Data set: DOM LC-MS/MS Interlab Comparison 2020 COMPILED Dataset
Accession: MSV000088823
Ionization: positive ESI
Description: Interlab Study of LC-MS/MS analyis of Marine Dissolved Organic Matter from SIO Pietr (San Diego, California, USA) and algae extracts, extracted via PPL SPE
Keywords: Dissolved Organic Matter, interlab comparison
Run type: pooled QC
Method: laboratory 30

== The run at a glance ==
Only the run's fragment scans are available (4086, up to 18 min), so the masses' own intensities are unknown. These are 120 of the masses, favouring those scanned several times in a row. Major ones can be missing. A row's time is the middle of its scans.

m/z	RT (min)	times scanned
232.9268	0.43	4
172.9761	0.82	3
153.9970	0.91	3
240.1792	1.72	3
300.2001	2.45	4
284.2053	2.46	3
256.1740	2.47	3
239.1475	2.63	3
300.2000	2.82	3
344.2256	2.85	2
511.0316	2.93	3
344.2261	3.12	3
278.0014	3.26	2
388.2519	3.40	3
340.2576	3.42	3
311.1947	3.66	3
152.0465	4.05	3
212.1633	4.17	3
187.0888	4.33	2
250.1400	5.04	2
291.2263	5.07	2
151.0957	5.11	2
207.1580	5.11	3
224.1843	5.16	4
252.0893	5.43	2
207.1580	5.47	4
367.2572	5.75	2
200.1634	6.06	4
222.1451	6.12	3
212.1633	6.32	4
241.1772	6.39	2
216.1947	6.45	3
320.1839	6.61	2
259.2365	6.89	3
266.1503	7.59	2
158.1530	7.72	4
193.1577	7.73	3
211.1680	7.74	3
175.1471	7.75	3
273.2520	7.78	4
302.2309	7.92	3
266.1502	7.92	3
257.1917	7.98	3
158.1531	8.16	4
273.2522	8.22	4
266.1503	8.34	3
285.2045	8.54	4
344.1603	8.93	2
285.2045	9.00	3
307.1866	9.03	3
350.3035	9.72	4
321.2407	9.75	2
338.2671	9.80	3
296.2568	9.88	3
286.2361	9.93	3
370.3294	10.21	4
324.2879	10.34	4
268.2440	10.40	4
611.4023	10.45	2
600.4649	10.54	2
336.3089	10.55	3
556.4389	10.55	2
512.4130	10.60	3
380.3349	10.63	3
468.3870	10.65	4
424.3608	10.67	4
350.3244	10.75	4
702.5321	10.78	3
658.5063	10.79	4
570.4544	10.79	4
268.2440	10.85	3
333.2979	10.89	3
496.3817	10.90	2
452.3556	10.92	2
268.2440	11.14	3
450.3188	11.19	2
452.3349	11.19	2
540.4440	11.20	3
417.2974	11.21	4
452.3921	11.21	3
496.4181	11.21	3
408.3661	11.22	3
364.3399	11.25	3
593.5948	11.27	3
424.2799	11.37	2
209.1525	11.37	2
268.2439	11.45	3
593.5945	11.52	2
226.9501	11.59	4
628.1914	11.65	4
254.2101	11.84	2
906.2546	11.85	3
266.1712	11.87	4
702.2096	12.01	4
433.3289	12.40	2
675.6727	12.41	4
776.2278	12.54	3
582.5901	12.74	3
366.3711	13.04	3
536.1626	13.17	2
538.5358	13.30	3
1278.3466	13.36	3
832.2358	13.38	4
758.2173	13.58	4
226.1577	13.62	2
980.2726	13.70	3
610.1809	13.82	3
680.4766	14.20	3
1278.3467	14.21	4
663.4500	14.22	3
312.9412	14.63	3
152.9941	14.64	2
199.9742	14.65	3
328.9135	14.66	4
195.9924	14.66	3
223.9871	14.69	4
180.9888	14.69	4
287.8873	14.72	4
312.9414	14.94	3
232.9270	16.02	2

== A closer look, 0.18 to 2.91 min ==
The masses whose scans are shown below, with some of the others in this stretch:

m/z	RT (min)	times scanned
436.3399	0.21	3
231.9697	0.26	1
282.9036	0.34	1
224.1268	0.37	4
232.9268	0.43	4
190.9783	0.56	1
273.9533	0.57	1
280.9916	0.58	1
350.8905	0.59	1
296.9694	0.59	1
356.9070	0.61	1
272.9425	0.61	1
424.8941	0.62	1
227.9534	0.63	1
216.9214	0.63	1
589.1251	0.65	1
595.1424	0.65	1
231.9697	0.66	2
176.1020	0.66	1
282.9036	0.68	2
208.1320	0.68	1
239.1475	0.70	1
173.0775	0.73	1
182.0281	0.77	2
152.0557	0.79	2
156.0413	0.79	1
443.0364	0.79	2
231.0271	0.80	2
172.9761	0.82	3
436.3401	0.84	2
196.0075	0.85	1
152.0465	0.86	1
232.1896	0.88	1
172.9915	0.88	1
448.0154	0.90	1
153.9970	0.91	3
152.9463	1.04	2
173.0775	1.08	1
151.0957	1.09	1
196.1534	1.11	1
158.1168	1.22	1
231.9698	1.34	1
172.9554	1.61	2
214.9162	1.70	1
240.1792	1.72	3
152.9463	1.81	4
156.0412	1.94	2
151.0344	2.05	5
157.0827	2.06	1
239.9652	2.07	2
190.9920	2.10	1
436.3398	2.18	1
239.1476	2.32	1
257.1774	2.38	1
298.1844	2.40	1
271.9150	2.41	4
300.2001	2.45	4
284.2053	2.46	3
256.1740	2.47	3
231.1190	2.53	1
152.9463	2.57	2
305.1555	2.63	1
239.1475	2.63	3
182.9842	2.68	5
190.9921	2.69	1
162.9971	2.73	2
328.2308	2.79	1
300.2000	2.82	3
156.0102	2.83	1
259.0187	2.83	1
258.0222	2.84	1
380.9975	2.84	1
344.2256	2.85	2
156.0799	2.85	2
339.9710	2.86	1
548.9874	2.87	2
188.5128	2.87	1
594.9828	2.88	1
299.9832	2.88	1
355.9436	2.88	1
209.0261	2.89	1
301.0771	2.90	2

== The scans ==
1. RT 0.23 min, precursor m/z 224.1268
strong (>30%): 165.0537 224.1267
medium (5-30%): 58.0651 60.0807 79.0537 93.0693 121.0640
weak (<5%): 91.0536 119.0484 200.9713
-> Composition C12H18NO3+; not identified further. (p = 1.00)

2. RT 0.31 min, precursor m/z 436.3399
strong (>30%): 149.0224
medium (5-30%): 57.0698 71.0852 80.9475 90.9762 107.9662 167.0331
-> Fragments: 167.0331 C8H7O4+, 149.0224 C8H5O3+, 71.0852 C5H11+, 57.0698 C4H9+. C26H46NO4+; most likely C26H42O4 as [M+NH4]+. No structure assigned. (p = 0.90).
Candidates for C26H42O4 [M+NH4]+, with the chance of each:
  Dinonyl phthalate, CCCCCCCCCOC(=O)c1ccccc1C(=O)OCCCCCCCCC, p=11%
  Octyl decyl phthalate, CCCCCCCCCCOC(=O)c1ccccc1C(=O)OCCCCCCCC, p=5%
  1-O-heptyl 2-O-undecyl benzene-1,2-dicarboxylate, CCCCCCCCCCCOC(=O)c1ccccc1C(=O)OCCCCCCC, p=4%
  bis(2-ethylheptyl) benzene-1,2-dicarboxylate, CCCCCC(CC)COC(=O)c1ccccc1C(=O)OCC(CC)CCCCC, p=3%
  other, p=77%

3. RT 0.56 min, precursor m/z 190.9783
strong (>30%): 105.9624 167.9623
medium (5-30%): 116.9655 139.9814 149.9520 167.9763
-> Reads as inorganic or metal-containing ion. (p = 0.80)

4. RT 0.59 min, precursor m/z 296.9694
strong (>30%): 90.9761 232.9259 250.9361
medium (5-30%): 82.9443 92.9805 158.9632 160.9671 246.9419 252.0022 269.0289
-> Reads as inorganic or metal-containing ion. (p = 0.80)

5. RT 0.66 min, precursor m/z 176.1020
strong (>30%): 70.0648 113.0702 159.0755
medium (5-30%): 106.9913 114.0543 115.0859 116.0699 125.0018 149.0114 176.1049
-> Assigned product ions: 159.0755 C6H11N2O3+, 113.0702 C5H9N2O+. C6H14N3O3+; most likely C6H13N3O3 as [M+H]+. No structure assigned. (p = 0.99).
Candidates for C6H13N3O3 [M+H]+, with the chance of each:
  Citrulline, NC(=O)NCCCC(N)C(=O)O, p=14%
  other, p=86%

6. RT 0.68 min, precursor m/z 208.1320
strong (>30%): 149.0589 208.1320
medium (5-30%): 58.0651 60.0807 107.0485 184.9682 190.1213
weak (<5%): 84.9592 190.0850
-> Assigned ions: 190.1213 C12H16NO+, 149.0589 C9H9O2+, 58.0651 C3H8N+. Composition C12H18NO2+; not identified further. (p = 1.00)

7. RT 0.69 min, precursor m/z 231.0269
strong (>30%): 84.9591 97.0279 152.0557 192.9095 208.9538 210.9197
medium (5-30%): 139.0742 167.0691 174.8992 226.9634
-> By mass alone: 97.0279 C5H5O2+.

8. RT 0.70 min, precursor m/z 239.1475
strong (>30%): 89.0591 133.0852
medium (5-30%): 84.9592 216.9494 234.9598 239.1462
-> Fragment formulas: 133.0852 C6H13O3+, 89.0591 C4H9O2+. Likely pentaethylene glycol, OCCOCCOCCOCCOCCO or a close isomer (C10H22O6, [M+H]+). (p = 0.84). Likely class: Organooxygen compounds.
Candidates for C10H22O6 [M+H]+, with the chance of each:
  pentaethylene glycol, OCCOCCOCCOCCOCCO, p=43%
  other, p=57%

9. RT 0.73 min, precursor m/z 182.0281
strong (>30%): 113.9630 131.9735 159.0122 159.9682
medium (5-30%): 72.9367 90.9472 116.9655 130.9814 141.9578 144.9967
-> Reads as inorganic or metal-containing ion. This scan alone may not settle the call. (p = 0.78)

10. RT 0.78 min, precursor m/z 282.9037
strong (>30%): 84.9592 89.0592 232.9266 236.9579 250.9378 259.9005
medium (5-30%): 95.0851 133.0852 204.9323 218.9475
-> Reads as inorganic or metal-containing ion. This scan alone may not settle the call. (p = 0.78)

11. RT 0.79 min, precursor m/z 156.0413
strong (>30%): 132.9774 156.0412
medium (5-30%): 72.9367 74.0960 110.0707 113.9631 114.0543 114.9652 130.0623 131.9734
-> Not annotated.

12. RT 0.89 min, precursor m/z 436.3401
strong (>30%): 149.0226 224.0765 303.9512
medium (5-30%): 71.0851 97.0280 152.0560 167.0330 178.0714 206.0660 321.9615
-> Composition C26H46NO4+; not identified further. This scan alone may not settle the call. Some main peaks are unassigned, so the spectrum may be mixed.

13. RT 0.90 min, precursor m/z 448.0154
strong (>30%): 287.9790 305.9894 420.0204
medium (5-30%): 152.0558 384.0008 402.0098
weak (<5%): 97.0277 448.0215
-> Losses from the precursor: CO to 420.0204, CH2O2 to 402.0098.

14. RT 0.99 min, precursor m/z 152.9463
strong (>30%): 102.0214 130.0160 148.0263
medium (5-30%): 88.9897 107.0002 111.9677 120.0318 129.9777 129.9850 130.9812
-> Unknown.

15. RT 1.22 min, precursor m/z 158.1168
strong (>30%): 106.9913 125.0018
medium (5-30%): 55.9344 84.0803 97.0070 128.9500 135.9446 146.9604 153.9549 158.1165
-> Composition C8H16NO2+; not identified further. This ion alone may not settle the call. Some main peaks are unassigned, so the spectrum may be mixed.

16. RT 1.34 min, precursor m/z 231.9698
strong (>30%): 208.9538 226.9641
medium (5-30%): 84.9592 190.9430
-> Reads as inorganic or metal-containing ion. (p = 0.80)

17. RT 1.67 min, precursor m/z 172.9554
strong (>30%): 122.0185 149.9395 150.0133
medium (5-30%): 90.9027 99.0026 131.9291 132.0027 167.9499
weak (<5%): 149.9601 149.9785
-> Reads as iron adduct ion (FeC4H6N2Cl+). This scan alone may not settle the call. (p = 0.86)

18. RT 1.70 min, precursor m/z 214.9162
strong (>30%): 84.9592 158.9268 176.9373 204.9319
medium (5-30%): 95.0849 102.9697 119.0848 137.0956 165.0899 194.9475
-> Reads as inorganic or metal-containing ion. (p = 0.80)

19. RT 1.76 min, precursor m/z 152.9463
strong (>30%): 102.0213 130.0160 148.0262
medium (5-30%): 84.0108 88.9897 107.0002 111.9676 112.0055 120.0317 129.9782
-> No annotation.

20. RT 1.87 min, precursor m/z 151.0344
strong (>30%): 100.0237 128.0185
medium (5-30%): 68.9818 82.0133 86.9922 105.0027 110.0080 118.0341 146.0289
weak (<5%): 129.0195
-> Reads as magnesium adduct ion (MgC5H7N2O2+). (p = 0.79)

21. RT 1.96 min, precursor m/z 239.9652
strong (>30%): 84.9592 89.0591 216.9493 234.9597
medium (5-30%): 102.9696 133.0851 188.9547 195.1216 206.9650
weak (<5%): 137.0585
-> Reads as calcium adduct ion (CaC3H6NO9+). (p = 0.56)

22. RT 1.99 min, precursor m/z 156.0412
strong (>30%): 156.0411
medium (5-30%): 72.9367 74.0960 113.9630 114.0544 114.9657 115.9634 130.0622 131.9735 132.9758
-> No annotation.

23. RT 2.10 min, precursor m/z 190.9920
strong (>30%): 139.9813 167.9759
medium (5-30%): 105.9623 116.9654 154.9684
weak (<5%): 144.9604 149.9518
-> Reads as inorganic or metal-containing ion. (p = 0.80)

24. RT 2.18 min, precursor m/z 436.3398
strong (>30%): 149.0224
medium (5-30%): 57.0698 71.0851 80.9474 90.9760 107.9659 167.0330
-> Best ion formula, uncertain: C26H46NO4+. This ion alone may not settle the call. (p = 0.86)

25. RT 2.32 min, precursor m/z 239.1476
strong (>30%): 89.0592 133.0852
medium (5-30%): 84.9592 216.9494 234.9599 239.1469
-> Assigned product ions: 133.0852 C6H13O3+, 89.0592 C4H9O2+. Composition C10H23O6+; not identified further. (p = 1.00) Likely class: Organooxygen compounds. Possibly formed in the source.

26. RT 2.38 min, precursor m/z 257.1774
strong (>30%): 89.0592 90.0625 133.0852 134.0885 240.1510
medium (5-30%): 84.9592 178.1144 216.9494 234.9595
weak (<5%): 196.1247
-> Losses from the precursor: NH3 to 240.1510. Best ion formula, uncertain: C10H26NO6+. What was isolated is the M+1 isotope of that ion.

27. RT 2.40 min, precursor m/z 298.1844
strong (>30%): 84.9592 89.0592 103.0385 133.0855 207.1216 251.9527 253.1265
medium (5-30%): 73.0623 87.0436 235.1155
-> Fragment formulas: 253.1265 C10H21O7+, 207.1216 C9H19O5+, 133.0855 C6H13O3+, 103.0385 C4H7O3+, 89.0592 C4H9O2+, 87.0436 C4H7O2+. C12H28NO7+; most likely C12H24O7 as [M+NH4]+. No structure assigned. (p = 0.92).
Candidates for C12H24O7 [M+NH4]+, with the chance of each:
  CCOC(=O)COCCOCCOCCOCCO, p=48%
  other, p=52%

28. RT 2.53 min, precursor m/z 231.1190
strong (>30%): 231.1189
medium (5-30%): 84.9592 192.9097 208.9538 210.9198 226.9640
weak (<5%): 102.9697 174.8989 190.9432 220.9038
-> Composition C9H20NaO5+; not identified further. This ion alone may not settle the call.

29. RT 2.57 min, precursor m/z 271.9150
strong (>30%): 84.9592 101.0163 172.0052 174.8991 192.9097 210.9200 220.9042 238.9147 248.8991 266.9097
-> Reads as inorganic or metal-containing ion. (p = 0.80)

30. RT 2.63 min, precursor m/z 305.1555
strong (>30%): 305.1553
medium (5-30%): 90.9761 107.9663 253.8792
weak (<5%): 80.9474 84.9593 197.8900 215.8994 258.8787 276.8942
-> Composition C12H26NaO7+; not identified further. This ion alone may not settle the call.

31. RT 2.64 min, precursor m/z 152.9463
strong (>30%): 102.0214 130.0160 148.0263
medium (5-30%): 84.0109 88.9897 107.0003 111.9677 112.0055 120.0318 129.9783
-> Unassigned.

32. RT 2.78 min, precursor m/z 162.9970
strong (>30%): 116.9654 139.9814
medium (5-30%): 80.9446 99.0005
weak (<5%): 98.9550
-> Reads as inorganic or metal-containing ion. (p = 0.80)

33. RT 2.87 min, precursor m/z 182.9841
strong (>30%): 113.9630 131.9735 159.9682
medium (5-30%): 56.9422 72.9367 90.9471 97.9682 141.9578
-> Reads as inorganic or metal-containing ion. (p = 0.80)

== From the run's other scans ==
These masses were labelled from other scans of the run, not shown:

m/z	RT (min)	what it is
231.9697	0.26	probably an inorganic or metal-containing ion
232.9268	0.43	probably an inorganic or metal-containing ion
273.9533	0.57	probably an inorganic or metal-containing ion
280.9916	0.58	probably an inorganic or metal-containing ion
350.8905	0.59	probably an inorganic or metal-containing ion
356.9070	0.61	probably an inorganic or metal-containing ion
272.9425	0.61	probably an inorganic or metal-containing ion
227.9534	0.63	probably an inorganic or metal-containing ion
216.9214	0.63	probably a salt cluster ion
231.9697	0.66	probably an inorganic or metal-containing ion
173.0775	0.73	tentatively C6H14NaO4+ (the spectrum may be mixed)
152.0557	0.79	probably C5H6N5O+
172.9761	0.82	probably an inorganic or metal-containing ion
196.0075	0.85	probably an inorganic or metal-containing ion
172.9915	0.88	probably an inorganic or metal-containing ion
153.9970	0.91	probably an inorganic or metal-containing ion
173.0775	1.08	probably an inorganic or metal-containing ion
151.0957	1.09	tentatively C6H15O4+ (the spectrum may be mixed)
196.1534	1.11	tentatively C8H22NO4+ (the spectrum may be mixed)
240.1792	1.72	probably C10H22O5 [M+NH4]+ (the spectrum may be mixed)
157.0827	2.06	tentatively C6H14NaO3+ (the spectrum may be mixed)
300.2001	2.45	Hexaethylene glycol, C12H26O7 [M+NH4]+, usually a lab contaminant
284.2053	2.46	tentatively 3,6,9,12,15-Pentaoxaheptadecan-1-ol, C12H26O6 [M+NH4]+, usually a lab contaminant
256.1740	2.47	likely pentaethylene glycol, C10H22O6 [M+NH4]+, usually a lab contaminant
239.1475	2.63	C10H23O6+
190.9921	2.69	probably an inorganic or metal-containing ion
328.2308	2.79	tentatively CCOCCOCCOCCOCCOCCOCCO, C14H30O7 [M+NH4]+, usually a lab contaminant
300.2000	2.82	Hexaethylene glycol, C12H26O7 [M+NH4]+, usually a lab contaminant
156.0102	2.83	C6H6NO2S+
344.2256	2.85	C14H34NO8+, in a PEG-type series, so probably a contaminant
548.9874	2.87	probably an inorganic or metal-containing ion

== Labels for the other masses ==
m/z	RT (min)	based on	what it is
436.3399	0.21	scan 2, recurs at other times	probably C26H42O4 [M+NH4]+ (perhaps background, or a peak's tail)
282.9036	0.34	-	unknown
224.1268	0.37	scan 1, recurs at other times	C12H18NO3+ (perhaps background, or a peak's tail)
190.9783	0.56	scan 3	probably an inorganic or metal-containing ion
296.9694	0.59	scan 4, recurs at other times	probably an inorganic or metal-containing ion (perhaps background, or a peak's tail)
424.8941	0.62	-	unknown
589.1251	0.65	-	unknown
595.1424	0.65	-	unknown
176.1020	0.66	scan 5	probably C6H13N3O3 [M+H]+
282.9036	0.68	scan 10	probably an inorganic or metal-containing ion
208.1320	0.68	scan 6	C12H18NO2+
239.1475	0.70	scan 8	likely pentaethylene glycol or an isomer, C10H22O6 [M+H]+, usually a lab contaminant
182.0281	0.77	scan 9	probably an inorganic or metal-containing ion
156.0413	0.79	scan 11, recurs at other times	unknown (perhaps background, or a peak's tail)
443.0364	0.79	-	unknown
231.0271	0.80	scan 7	unknown
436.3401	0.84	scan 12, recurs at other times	probably C26H46NO4+ (the spectrum may be mixed) (perhaps background, or a peak's tail)
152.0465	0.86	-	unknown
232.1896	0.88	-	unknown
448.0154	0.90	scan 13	unknown
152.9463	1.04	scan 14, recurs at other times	unknown (perhaps background, or a peak's tail)
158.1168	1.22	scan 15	probably C8H16NO2+ (the spectrum may be mixed)
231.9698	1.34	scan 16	probably an inorganic or metal-containing ion
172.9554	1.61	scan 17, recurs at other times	probably an iron adduct ion (perhaps background, or a peak's tail)
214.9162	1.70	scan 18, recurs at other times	probably an inorganic or metal-containing ion (perhaps background, or a peak's tail)
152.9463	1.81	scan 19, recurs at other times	unknown (perhaps background, or a peak's tail)
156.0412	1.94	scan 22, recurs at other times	unknown (perhaps background, or a peak's tail)
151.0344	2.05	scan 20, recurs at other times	probably a magnesium adduct ion (perhaps background, or a peak's tail)
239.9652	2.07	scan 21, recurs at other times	probably a calcium adduct ion (perhaps background, or a peak's tail)
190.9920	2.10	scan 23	probably an inorganic or metal-containing ion
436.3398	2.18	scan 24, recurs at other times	tentatively C26H46NO4+ (perhaps background, or a peak's tail)
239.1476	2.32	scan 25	C10H23O6+
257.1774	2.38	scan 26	perhaps an isotope peak of C10H26NO6+
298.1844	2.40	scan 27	probably C12H24O7 [M+NH4]+
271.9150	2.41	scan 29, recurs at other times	probably an inorganic or metal-containing ion (perhaps background, or a peak's tail)
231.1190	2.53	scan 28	probably C9H20NaO5+
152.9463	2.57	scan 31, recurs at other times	unknown (perhaps background, or a peak's tail)
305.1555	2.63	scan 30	probably C12H26NaO7+
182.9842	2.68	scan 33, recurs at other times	probably an inorganic or metal-containing ion (perhaps background, or a peak's tail)
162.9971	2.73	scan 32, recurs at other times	probably an inorganic or metal-containing ion (perhaps background, or a peak's tail)
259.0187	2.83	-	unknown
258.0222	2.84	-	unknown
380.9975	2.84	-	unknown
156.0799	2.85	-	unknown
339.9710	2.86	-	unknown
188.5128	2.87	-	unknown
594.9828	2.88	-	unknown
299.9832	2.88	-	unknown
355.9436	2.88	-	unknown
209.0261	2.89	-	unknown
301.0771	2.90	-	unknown